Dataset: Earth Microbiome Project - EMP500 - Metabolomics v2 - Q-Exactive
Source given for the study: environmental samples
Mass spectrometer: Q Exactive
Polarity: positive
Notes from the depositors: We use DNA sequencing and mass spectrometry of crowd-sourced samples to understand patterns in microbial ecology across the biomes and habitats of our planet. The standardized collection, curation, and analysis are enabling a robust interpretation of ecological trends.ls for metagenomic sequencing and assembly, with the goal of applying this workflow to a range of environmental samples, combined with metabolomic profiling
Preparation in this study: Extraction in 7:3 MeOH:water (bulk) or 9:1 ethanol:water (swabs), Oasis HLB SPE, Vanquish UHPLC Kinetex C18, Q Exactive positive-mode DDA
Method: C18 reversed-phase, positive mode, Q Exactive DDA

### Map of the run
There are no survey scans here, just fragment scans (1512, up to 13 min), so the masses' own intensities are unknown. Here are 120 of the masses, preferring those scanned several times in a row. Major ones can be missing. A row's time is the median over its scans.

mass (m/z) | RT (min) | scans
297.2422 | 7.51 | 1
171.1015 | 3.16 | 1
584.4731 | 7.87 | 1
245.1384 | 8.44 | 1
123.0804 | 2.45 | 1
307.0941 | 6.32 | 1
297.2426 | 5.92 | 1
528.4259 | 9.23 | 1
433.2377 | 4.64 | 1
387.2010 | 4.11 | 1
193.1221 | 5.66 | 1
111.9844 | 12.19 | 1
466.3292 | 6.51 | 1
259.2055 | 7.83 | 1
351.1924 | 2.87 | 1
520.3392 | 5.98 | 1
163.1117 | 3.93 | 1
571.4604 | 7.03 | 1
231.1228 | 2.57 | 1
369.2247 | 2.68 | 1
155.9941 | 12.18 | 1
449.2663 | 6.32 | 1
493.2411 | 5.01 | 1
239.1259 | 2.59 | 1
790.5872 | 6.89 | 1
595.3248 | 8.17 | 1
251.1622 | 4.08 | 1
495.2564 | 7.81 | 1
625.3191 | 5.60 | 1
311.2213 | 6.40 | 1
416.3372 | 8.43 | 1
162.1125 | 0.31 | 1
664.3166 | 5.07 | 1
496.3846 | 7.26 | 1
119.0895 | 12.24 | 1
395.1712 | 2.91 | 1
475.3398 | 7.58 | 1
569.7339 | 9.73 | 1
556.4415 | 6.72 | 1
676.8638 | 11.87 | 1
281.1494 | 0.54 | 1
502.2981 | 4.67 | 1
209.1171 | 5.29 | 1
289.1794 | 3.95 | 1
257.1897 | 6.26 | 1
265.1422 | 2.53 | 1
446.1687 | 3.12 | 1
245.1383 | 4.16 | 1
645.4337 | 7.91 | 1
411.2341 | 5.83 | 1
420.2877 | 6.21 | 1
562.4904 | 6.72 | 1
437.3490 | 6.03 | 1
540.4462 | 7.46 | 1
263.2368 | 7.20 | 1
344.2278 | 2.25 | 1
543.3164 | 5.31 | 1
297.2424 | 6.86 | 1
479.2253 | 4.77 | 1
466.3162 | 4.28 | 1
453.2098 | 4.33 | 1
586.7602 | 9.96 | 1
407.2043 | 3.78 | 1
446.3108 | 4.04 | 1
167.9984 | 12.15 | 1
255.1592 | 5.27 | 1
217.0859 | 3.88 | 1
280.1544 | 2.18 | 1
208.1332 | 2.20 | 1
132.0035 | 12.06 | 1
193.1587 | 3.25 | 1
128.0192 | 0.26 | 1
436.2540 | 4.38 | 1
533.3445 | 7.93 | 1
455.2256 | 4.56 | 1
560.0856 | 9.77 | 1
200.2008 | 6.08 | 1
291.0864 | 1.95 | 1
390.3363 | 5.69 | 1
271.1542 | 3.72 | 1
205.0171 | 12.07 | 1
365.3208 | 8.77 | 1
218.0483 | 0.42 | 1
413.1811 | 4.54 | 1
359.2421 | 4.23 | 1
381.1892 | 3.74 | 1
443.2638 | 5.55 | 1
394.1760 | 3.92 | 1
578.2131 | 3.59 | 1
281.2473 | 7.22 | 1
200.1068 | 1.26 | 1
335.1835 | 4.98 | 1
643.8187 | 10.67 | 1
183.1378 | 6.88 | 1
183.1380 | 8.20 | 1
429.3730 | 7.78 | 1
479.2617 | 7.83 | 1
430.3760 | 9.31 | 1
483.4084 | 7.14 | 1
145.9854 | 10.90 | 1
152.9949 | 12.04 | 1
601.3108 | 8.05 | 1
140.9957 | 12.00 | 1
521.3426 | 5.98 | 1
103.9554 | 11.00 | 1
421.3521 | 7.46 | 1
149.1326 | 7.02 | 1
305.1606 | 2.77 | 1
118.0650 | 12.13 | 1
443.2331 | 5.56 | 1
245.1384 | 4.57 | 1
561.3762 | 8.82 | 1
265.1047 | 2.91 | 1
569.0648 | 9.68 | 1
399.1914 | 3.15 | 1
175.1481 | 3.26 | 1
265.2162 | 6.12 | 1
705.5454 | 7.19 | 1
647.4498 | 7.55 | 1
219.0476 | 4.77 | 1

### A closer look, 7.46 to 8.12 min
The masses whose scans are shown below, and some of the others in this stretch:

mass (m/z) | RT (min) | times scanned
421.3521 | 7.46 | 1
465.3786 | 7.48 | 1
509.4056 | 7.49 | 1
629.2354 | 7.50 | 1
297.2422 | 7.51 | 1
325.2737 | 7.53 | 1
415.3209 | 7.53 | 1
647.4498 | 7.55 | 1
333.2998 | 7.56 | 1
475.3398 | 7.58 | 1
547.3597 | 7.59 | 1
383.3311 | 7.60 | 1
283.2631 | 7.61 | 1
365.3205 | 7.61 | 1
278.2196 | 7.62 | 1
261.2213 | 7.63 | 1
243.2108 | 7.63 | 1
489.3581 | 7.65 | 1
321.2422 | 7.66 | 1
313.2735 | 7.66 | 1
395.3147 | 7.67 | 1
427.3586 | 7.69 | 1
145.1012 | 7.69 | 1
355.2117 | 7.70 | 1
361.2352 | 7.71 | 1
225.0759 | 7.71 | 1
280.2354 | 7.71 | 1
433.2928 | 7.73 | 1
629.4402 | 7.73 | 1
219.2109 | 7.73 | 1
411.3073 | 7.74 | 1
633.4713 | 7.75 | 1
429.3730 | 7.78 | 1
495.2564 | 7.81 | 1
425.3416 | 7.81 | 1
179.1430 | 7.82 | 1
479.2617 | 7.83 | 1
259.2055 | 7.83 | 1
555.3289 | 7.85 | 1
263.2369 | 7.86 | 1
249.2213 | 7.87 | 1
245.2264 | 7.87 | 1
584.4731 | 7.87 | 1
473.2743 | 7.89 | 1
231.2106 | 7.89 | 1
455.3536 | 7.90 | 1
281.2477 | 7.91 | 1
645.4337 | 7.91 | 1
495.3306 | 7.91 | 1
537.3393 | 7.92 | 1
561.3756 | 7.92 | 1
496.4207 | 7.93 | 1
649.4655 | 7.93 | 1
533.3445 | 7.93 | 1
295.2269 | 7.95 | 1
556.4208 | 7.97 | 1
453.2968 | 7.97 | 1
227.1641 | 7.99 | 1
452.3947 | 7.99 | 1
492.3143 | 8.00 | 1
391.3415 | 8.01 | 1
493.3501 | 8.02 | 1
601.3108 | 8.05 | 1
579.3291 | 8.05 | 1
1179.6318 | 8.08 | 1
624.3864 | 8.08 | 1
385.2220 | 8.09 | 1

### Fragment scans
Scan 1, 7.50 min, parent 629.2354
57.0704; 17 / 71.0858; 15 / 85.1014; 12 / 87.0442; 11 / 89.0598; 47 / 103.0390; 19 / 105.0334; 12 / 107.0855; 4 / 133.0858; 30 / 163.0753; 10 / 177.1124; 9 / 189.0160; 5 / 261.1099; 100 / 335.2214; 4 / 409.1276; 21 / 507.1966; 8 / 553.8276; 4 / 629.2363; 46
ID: C34H38NaO10+; most likely C34H38O10 as [M+Na]+. No structure assigned. A better scan would help confirm this. Confidence 0.77.
Peak assignments:
57.0704: C4H9+
71.0858: C5H11+
85.1014: C6H13+
87.0442: C4H7O2+
103.0390: C4H7O3+
105.0334: C7H5O+
107.0855: C8H11+
163.0753: C10H11O2+
189.0160: C8H6NaO4+
261.1099: C13H18NaO4+
335.2214: C20H31O4+
409.1276: C23H21O7+
629.2363: C34H38NaO10+ (precursor)

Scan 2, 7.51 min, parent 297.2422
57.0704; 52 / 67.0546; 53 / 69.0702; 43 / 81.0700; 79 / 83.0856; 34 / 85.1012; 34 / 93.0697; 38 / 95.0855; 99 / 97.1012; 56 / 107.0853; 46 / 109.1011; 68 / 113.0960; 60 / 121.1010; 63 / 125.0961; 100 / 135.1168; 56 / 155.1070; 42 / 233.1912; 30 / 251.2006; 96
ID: The ion is C18H33O3+. A better scan would help confirm this. Confidence 0.98.
Peak assignments:
57.0704: C4H9+
67.0546: C5H7+
69.0702: C5H9+
81.0700: C6H9+
83.0856: C6H11+
85.1012: C6H13+
93.0697: C7H9+
95.0855: C7H11+
97.1012: C7H13+
107.0853: C8H11+
109.1011: C8H13+
113.0960: C7H13O+
121.1010: C9H13+
125.0961: C8H13O+
135.1168: C10H15+
155.1070: C9H15O2+
251.2006: C16H27O2+ loss of C2H6O

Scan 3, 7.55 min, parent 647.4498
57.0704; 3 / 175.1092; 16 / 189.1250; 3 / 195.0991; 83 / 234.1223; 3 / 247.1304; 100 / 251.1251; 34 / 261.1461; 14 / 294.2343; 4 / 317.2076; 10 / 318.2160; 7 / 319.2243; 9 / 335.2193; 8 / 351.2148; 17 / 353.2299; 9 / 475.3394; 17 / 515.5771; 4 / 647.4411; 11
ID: Tentative composition C36H64NaO8+. This ion alone may not settle the call. Confidence 0.50.
Peak assignments:
175.1092: C10H16NaO+
195.0991: C9H16NaO3+
247.1304: C13H20NaO3+
251.1251: C12H20NaO4+
261.1461: C14H22NaO3+
319.2243: C18H32NaO3+
335.2193: C18H32NaO4+
351.2148: C18H32NaO5+
353.2299: C18H34NaO5+
475.3394: C27H48NaO5+

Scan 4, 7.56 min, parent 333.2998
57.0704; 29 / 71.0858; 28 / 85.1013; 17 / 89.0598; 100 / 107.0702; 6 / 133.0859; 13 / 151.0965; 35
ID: Tentatively 2-[2-(2-tridecoxyethoxy)ethoxy]ethanol, CCCCCCCCCCCCCOCCOCCOCCO or a related isomer (C19H40O4, [M+H]+). Confidence 0.65.
Peak assignments:
57.0704: C4H9+
71.0858: C5H11+
85.1013: C6H13+
107.0702: C4H11O3+
151.0965: C6H15O4+

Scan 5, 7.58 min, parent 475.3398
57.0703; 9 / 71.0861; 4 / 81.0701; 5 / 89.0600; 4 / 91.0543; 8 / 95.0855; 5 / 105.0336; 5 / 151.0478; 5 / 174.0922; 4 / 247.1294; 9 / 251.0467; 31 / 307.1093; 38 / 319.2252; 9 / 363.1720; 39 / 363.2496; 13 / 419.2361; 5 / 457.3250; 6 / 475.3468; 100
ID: Low-mass fragments fit 95.0855 C7H11+, 91.0543 C7H7+, 89.0600 C4H9O2+, 81.0701 C6H9+, 57.0703 C4H9+.

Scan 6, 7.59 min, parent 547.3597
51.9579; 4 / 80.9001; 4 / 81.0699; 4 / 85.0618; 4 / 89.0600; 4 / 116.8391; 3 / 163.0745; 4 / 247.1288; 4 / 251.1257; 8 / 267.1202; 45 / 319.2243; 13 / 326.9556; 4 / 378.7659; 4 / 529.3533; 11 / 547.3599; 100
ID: Tentative composition C30H52NaO7+. Confidence 0.55.
Peak assignments:
81.0699: C6H9+
163.0745: C10H11O2+
251.1257: C12H20NaO4+
267.1202: C12H20NaO5+
319.2243: C18H32NaO3+
547.3599: C30H52NaO7+ (precursor)

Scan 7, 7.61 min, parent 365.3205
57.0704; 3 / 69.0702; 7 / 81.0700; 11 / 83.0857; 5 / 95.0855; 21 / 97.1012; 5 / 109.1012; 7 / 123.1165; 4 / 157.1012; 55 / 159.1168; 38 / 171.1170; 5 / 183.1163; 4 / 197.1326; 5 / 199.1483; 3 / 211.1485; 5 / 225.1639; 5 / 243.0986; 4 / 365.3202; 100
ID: Tentative composition C27H41+. Confidence 0.78.
Peak assignments:
57.0704: C4H9+
69.0702: C5H9+
81.0700: C6H9+
83.0857: C6H11+
95.0855: C7H11+
97.1012: C7H13+
109.1012: C8H13+
123.1165: C9H15+
157.1012: C12H13+
159.1168: C12H15+
171.1170: C13H15+
183.1163: C14H15+
197.1326: C15H17+
199.1483: C15H19+
211.1485: C16H19+
225.1639: C17H21+
365.3202: C27H41+ (precursor)

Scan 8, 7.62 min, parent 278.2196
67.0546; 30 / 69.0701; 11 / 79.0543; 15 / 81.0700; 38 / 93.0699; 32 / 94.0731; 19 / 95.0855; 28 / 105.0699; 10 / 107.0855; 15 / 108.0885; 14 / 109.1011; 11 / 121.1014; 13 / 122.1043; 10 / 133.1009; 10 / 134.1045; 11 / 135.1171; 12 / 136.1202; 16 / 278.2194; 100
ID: A weak lead: FA 18:3;O, C18H30O3, [M+H-H2O]+. What was isolated is the M+1 isotope of that ion. Confidence 0.52.

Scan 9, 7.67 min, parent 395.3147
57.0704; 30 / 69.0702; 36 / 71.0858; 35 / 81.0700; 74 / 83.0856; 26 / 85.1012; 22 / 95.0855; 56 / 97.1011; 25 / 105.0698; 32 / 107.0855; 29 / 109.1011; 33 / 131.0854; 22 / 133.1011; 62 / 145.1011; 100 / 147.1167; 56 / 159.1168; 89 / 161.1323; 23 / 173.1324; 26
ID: Tentative composition C24H43O4+. A better scan would help confirm this. Confidence 0.89.
Peak assignments:
57.0704: C4H9+
69.0702: C5H9+
71.0858: C5H11+
81.0700: C6H9+
83.0856: C6H11+
85.1012: C6H13+
95.0855: C7H11+
97.1011: C7H13+
105.0698: C8H9+
107.0855: C8H11+
109.1011: C8H13+
131.0854: C10H11+
133.1011: C10H13+
145.1011: C11H13+
147.1167: C11H15+
159.1168: C12H15+
161.1323: C12H17+
173.1324: C13H17+

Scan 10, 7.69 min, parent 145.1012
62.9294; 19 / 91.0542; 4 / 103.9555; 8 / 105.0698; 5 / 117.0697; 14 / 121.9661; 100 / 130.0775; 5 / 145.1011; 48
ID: The ion is C11H13+. A better scan would help confirm this. Much of the strong signal is not assigned to this ion.

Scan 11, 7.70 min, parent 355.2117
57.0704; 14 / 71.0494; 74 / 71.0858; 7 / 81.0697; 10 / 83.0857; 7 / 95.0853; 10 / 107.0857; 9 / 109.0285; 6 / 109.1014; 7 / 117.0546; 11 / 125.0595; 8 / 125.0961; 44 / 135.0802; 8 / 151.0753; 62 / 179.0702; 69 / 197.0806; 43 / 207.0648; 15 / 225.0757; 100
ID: C19H31O6+; most likely C19H30O6 as [M+H]+. No structure assigned. Confidence 0.82.
Peak assignments:
57.0704: C4H9+
71.0494: C4H7O+
71.0858: C5H11+
81.0697: C6H9+
83.0857: C6H11+
95.0853: C7H11+
107.0857: C8H11+
109.0285: C6H5O2+
109.1014: C8H13+
117.0546: C5H9O3+
125.0595: C7H9O2+
125.0961: C8H13O+
135.0802: C9H11O+
151.0753: C9H11O2+
179.0702: C10H11O3+
197.0806: C10H13O4+
225.0757: C11H13O5+

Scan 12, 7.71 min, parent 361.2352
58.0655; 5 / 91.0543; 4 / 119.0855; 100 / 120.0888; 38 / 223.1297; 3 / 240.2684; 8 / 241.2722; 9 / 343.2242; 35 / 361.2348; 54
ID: C20H34NaO4+; most likely C20H34O4 as [M+Na]+. No structure assigned. This ion alone may not settle the call. Confidence 0.83.
Peak assignments:
119.0855: C9H11+
343.2242: C20H32NaO3+ loss of H2O
361.2348: C20H34NaO4+ (precursor)

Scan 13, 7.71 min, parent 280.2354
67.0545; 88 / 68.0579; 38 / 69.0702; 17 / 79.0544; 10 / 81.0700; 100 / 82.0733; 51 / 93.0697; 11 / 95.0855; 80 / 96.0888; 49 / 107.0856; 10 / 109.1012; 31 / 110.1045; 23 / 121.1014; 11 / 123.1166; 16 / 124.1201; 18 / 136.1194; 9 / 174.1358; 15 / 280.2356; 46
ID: The ion is C18H31O2+. Confidence 0.98. Class: Fatty Acyls. What was isolated is the M+1 isotope of that ion.

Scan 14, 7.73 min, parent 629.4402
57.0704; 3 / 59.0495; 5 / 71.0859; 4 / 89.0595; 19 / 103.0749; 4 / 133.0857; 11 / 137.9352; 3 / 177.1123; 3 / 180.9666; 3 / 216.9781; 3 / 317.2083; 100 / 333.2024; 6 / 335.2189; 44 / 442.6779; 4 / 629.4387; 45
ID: C36H62NaO7+; most likely C36H62O7 as [M+Na]+. No structure assigned. Confidence 0.82.
Peak assignments:
59.0495: C3H7O+
317.2083: C18H30NaO3+
335.2189: C18H32NaO4+
629.4387: C36H62NaO7+ (precursor)

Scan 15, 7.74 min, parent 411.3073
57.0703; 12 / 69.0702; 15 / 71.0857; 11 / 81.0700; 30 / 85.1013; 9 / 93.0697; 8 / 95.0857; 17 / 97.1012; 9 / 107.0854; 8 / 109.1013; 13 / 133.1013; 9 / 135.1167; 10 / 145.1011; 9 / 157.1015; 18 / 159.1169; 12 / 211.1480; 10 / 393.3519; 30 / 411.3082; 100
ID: Low-mass fragments fit 159.1169 C12H15+, 157.1015 C12H13+, 145.1011 C11H13+, 135.1167 C10H15+, 133.1013 C10H13+, 109.1013 C8H13+, 107.0854 C8H11+, 97.1012 C7H13+, 95.0857 C7H11+, 93.0697 C7H9+, 85.1013 C6H13+, 81.0700 C6H9+, 71.0857 C5H11+, 69.0702 C5H9+, 57.0703 C4H9+.

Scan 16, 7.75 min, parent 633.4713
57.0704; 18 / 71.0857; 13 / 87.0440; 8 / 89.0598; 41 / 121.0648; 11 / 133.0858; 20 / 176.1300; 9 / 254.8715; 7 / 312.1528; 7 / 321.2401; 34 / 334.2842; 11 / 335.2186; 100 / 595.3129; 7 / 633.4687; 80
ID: C36H66NaO7+; most likely C36H66O7 as [M+Na]+. No structure assigned. A better scan would help confirm this. Confidence 0.75.
Structure candidates for C36H66O7 [M+Na]+, most likely first:
CCCCCC=CCC(O)C(O)CCCCCCCC(=O)OOC(=O)CCCCCCCC=CCC(O)CCCCCC (in silico), p=0.11
CCCCCCC(O)CC=CCCCCCCCC(=O)OOOC(=O)CCCCCCCC=CCC(O)CCCCCC, p=0.04
none of these, p=0.85
Peak assignments:
57.0704: C4H9+
71.0857: C5H11+
87.0440: C4H7O2+
121.0648: C8H9O+
321.2401: C18H34NaO3+
335.2186: C18H32NaO4+
633.4687: C36H66NaO7+ (precursor)

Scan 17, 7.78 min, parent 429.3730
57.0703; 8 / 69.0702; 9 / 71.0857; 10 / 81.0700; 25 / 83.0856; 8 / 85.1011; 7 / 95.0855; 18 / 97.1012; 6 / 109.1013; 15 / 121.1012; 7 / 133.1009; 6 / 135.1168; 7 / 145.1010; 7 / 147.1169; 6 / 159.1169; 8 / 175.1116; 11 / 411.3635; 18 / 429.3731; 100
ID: Tentatively CCC(CCC(C)C1CCC2C3C(=O)C=C4CC(O)CCC4(C)C3CCC12C)C(C)C or a related isomer (C29H48O2, [M+H]+). Confidence 0.51.
Structure candidates for C29H48O2 [M+H]+, most likely first:
CCC(CCC(C)C1CCC2C3C(=O)C=C4CC(O)CCC4(C)C3CCC12C)C(C)C, p=0.28
Stigmastane-3,6-dione, CCC(CCC(C)C1CCC2C3CC(=O)C4CC(=O)CCC4(C)C3CCC12C)C(C)C, p=0.08
CCC(CCC(C)C1CCC2C3C(C=O)=C4CC(O)CCC4(C)C3CCC12C)C(C)C, p=0.04
CCC(CCC(C)C1CCC2C3C(=O)C(=O)C4CCCCC4(C)C3CCC12C)C(C)C, p=0.03
none of these, p=0.57
Peak assignments:
57.0703: C4H9+
69.0702: C5H9+
71.0857: C5H11+
81.0700: C6H9+
83.0856: C6H11+
85.1011: C6H13+
95.0855: C7H11+
97.1012: C7H13+
109.1013: C8H13+
121.1012: C9H13+
133.1009: C10H13+
135.1168: C10H15+
145.1010: C11H13+
147.1169: C11H15+
159.1169: C12H15+
175.1116: C12H15O+
429.3731: C29H49O2+ (precursor)

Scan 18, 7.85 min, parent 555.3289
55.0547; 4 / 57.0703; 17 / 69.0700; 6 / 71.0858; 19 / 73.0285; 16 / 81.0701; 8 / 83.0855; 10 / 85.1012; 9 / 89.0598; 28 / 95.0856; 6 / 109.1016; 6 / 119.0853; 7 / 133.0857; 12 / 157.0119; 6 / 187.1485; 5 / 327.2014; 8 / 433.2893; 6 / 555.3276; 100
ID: Tentative composition C31H48NaO7+. A better scan would help confirm this. Confidence 0.82.
Peak assignments:
55.0547: C4H7+
57.0703: C4H9+
69.0700: C5H9+
71.0858: C5H11+
73.0285: C3H5O2+
81.0701: C6H9+
83.0855: C6H11+
85.1012: C6H13+
95.0856: C7H11+
109.1016: C8H13+
119.0853: C9H11+
187.1485: C14H19+
555.3276: C31H48NaO7+ (precursor)

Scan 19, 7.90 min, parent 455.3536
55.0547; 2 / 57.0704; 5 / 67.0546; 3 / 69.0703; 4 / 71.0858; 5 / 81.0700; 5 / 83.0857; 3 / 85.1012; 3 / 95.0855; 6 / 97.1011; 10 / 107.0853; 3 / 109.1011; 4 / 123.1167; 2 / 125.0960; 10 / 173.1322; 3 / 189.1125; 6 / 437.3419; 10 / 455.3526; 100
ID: Tentative composition C30H47O3+. A better scan would help confirm this. Confidence 0.69.
Peak assignments:
55.0547: C4H7+
57.0704: C4H9+
67.0546: C5H7+
69.0703: C5H9+
71.0858: C5H11+
81.0700: C6H9+
83.0857: C6H11+
85.1012: C6H13+
95.0855: C7H11+
97.1011: C7H13+
107.0853: C8H11+
109.1011: C8H13+
123.1167: C9H15+
125.0960: C8H13O+
173.1322: C13H17+
437.3419: C30H45O2+ loss of H2O
455.3526: C30H47O3+ (precursor)

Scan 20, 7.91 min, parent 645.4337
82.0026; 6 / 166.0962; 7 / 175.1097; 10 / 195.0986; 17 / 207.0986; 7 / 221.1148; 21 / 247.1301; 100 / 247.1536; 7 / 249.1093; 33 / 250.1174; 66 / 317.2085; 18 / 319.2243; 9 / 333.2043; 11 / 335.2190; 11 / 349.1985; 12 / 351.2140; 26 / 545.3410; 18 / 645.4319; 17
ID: C36H62NaO8+; most likely C36H62O8 as [M+Na]+. No structure assigned. A better scan would help confirm this. Confidence 0.84.
Peak assignments:
175.1097: C10H16NaO+
195.0986: C9H16NaO3+
207.0986: C10H16NaO3+
221.1148: C11H18NaO3+
247.1301: C13H20NaO3+
247.1536: C12H23O5+
249.1093: C12H18NaO4+
317.2085: C18H30NaO3+
319.2243: C18H32NaO3+
333.2043: C18H30NaO4+
335.2190: C18H32NaO4+
349.1985: C18H30NaO5+
351.2140: C18H32NaO5+
645.4319: C36H62NaO8+ (precursor)

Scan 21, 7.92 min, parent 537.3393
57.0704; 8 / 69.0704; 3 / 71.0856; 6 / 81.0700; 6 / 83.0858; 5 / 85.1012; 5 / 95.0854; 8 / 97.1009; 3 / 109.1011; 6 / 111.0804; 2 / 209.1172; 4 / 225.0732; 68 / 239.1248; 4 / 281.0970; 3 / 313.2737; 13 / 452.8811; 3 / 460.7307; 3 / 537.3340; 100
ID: Low-mass fragments fit 109.1011 C8H13+, 97.1009 C7H13+, 95.0854 C7H11+, 85.1012 C6H13+, 83.0858 C6H11+, 81.0700 C6H9+, 71.0856 C5H11+. Candidate ion formulas, none certain: C28H50NaO8+, score 0.12.

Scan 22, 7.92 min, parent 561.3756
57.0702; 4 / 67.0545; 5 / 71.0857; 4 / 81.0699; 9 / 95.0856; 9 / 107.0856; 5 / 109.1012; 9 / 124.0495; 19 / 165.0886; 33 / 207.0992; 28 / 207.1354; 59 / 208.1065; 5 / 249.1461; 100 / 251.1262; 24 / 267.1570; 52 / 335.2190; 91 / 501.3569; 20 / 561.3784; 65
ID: Tentative composition C31H54NaO7+. Confidence 0.53.
Peak assignments:
57.0702: C4H9+
67.0545: C5H7+
71.0857: C5H11+
81.0699: C6H9+
95.0856: C7H11+
107.0856: C8H11+
109.1012: C8H13+
165.0886: C8H14NaO2+
207.0992: C10H16NaO3+
207.1354: C11H20NaO2+
249.1461: C13H22NaO3+
251.1262: C12H20NaO4+
267.1570: C13H24NaO4+
335.2190: C18H32NaO4+
501.3569: C31H49O5+
561.3784: C31H54NaO7+ (precursor)

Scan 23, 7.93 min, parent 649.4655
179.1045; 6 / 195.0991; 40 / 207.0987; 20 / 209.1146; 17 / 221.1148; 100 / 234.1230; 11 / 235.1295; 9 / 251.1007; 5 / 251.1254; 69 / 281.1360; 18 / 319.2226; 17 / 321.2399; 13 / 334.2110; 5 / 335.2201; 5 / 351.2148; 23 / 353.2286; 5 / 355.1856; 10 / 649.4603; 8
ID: C36H66NaO8+; most likely C36H66O8 as [M+Na]+. No structure assigned. A better scan would help confirm this. Confidence 0.78.
Peak assignments:
179.1045: C9H16NaO2+
195.0991: C9H16NaO3+
207.0987: C10H16NaO3+
209.1146: C10H18NaO3+
221.1148: C11H18NaO3+
235.1295: C12H20NaO3+
251.1254: C12H20NaO4+
281.1360: C13H22NaO5+
321.2399: C18H34NaO3+
335.2201: C18H32NaO4+
351.2148: C18H32NaO5+
353.2286: C18H34NaO5+
649.4603: C36H66NaO8+ (precursor)

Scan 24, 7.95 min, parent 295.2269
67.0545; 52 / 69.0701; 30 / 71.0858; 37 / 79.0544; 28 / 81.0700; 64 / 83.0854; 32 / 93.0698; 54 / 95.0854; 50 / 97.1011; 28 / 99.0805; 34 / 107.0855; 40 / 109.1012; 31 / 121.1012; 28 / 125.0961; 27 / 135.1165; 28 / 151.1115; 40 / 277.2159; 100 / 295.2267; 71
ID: A weak lead: FA 18:3;O, C18H30O3, [M+H]+. Confidence 0.55.
Peak assignments:
67.0545: C5H7+
69.0701: C5H9+
71.0858: C5H11+
79.0544: C6H7+
81.0700: C6H9+
83.0854: C6H11+
93.0698: C7H9+
95.0854: C7H11+
97.1011: C7H13+
99.0805: C6H11O+
107.0855: C8H11+
109.1012: C8H13+
121.1012: C9H13+
125.0961: C8H13O+
135.1165: C10H15+
151.1115: C10H15O+
277.2159: C18H29O2+ loss of H2O
295.2267: C18H31O3+ (precursor)

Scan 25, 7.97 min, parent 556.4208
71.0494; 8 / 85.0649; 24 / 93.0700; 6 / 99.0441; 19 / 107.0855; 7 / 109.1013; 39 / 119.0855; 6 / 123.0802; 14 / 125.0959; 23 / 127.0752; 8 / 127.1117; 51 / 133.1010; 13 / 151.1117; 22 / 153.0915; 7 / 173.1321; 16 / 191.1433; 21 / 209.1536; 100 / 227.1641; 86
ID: C31H58NO7+; most likely C31H54O7 as [M+NH4]+. No structure assigned. Confidence 0.76.
Peak assignments:
71.0494: C4H7O+
85.0649: C5H9O+
93.0700: C7H9+
99.0441: C5H7O2+
107.0855: C8H11+
109.1013: C8H13+
119.0855: C9H11+
123.0802: C8H11O+
125.0959: C8H13O+
127.0752: C7H11O2+
127.1117: C8H15O+
133.1010: C10H13+
151.1117: C10H15O+
153.0915: C9H13O2+
173.1321: C13H17+
191.1433: C13H19O+
209.1536: C13H21O2+
227.1641: C13H23O3+

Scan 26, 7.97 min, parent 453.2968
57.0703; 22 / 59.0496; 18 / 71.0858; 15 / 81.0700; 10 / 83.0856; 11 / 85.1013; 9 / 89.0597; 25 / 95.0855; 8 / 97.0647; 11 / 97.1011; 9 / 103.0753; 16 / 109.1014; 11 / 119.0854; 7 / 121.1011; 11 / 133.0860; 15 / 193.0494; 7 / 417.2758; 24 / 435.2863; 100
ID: Tentative composition C27H42NaO4+. A better scan would help confirm this. Confidence 0.75.
Peak assignments:
57.0703: C4H9+
59.0496: C3H7O+
71.0858: C5H11+
81.0700: C6H9+
83.0856: C6H11+
85.1013: C6H13+
95.0855: C7H11+
97.0647: C6H9O+
97.1011: C7H13+
103.0753: C5H11O2+
109.1014: C8H13+
119.0854: C9H11+
121.1011: C9H13+
193.0494: C10H9O4+
435.2863: C27H40NaO3+ loss of H2O

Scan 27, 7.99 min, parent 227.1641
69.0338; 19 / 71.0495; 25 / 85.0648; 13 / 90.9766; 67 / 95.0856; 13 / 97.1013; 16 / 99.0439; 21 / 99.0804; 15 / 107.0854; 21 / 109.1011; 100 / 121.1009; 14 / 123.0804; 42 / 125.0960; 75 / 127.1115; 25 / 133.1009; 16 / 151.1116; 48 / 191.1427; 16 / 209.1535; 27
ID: C13H23O3+; most likely C13H22O3 as [M+H]+. No structure assigned. Confidence 0.82.
Peak assignments:
69.0338: C4H5O+
71.0495: C4H7O+
85.0648: C5H9O+
95.0856: C7H11+
97.1013: C7H13+
99.0439: C5H7O2+
99.0804: C6H11O+
107.0854: C8H11+
109.1011: C8H13+
121.1009: C9H13+
123.0804: C8H11O+
125.0960: C8H13O+
127.1115: C8H15O+
133.1009: C10H13+
151.1116: C10H15O+ loss of C3H8O2
191.1427: C13H19O+ loss of 2 H2O
209.1535: C13H21O2+ loss of H2O

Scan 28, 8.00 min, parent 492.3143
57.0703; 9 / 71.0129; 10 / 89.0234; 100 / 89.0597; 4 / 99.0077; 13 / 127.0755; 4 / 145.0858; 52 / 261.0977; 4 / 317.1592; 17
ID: C24H46NO9+; most likely C24H42O9 as [M+NH4]+. No structure assigned. Confidence 0.75.
Peak assignments:
57.0703: C4H9+
71.0129: C3H3O2+
89.0234: C3H5O3+
89.0597: C4H9O2+
99.0077: C4H3O3+
145.0858: C7H13O3+
261.0977: C11H17O7+
317.1592: C15H25O7+

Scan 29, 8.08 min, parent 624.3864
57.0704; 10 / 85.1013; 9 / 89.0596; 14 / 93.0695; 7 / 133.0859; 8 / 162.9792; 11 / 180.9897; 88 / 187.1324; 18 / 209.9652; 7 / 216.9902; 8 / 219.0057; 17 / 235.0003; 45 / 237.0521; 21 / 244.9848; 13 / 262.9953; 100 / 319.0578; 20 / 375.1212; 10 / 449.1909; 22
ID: Tentative composition C30H59NO10P+. Confidence 0.67.
Peak assignments:
57.0704: C4H9+
85.1013: C6H13+
89.0596: C4H9O2+
93.0695: C7H9+
133.0859: C6H13O3+
162.9792: C4H4O5P+
180.9897: C4H6O6P+
187.1324: C10H19O3+
216.9902: C7H6O6P+
219.0057: C7H8O6P+
235.0003: C7H8O7P+
237.0521: C8H14O6P+
244.9848: C8H6O7P+
262.9953: C8H8O8P+
319.0578: C12H16O8P+

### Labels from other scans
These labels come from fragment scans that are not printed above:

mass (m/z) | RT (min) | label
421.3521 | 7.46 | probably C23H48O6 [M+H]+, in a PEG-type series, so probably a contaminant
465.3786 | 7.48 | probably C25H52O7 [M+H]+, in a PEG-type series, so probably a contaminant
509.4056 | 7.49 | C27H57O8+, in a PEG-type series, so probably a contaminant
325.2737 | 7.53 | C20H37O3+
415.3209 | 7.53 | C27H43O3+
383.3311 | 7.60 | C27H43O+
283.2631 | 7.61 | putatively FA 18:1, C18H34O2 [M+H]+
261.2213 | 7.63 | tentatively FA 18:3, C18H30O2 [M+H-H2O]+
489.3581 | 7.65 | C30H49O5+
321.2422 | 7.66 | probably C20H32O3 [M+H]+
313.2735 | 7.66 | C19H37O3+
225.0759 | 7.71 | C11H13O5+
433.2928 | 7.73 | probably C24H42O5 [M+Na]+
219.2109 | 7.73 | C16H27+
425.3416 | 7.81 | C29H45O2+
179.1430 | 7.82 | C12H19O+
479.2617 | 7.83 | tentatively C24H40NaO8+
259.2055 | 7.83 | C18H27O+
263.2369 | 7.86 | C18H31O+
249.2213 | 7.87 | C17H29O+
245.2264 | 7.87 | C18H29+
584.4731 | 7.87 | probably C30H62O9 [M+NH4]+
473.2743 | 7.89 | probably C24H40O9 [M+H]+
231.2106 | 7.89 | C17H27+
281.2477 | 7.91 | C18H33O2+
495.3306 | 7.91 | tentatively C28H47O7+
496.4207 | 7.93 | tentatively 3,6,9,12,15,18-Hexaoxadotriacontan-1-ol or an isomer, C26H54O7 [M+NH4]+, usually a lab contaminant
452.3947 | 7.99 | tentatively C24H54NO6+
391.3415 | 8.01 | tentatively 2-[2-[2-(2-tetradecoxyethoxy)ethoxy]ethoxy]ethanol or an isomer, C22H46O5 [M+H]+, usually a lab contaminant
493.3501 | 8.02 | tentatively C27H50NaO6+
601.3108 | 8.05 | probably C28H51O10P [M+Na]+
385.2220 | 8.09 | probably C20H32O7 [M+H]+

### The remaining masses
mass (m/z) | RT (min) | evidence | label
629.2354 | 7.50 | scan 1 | probably C34H38O10 [M+Na]+
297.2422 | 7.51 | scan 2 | probably C18H33O3+
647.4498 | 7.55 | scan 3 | tentatively C36H64NaO8+
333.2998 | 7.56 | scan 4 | tentatively 2-[2-(2-tridecoxyethoxy)ethoxy]ethanol or an isomer, C19H40O4 [M+H]+, usually a lab contaminant
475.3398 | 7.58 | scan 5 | unlabelled
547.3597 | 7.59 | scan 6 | tentatively C30H52NaO7+
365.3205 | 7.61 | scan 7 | tentatively C27H41+
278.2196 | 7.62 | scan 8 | perhaps an isotope peak of C18H29O2+
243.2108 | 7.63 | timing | probably [M+H-2H2O]+ of the molecule that gives 261.2213 (tentatively FA 18:3)
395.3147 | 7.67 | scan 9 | tentatively C24H43O4+
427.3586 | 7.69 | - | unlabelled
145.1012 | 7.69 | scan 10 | probably C11H13+ (the spectrum may be mixed)
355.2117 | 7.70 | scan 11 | probably C19H30O6 [M+H]+
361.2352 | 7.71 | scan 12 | probably C20H34O4 [M+Na]+
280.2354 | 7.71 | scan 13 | perhaps an isotope peak of C18H31O2+
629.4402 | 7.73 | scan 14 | probably C36H62O7 [M+Na]+
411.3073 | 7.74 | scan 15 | unlabelled
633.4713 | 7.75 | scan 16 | probably C36H66O7 [M+Na]+
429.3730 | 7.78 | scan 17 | tentatively CCC(CCC(C)C1CCC2C3C(=O)C=C4CC(O)CCC4(C)C3CCC12C)C(C)C or an isomer, C29H48O2 [M+H]+
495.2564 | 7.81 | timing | probably [M+Na]+ of the molecule that gives 473.2743 (C24H40O9)
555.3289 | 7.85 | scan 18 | tentatively C31H48NaO7+
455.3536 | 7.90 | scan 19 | tentatively C30H47O3+
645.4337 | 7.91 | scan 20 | probably C36H62O8 [M+Na]+
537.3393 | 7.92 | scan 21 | unlabelled
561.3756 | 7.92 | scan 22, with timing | probably [M+Na]+ of the molecule that gives 556.4208 (C31H54O7)
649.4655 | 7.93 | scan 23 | probably C36H66O8 [M+Na]+
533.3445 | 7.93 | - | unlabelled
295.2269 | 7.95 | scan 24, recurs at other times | tentatively FA 18:3;O, C18H30O3 [M+H]+ (perhaps background, or a peak's tail)
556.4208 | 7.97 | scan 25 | probably C31H54O7 [M+NH4]+
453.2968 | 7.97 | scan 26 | tentatively C27H42NaO4+
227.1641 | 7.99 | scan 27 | probably C13H22O3 [M+H]+
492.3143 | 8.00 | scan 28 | probably C24H42O9 [M+NH4]+
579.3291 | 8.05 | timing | probably [M+H]+ of the molecule that gives 601.3108 (C28H51O10P)
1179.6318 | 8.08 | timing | probably [2M+Na]+ of the molecule that gives 601.3108 (C28H51O10P)
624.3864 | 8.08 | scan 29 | tentatively C30H59NO10P+

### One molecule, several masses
- At 7.63 min, 2 masses probably come from one molecule, tentatively FA 18:3 (C18H30O2): 261.2213 [M+H-H2O]+ and 243.2108 [M+H-2H2O]+.
- At 7.89 min, 2 masses probably come from one molecule, C24H40O9: 473.2743 [M+H]+ and 495.2564 [M+Na]+.
- At 7.97 min, 2 masses probably come from one molecule, C31H54O7: 556.4208 [M+NH4]+ and 561.3756 [M+Na]+.
- At 8.05 min, 3 masses probably come from one molecule, C28H51O10P: 601.3108 [M+Na]+, 579.3291 [M+H]+ and 1179.6318 [2M+Na]+.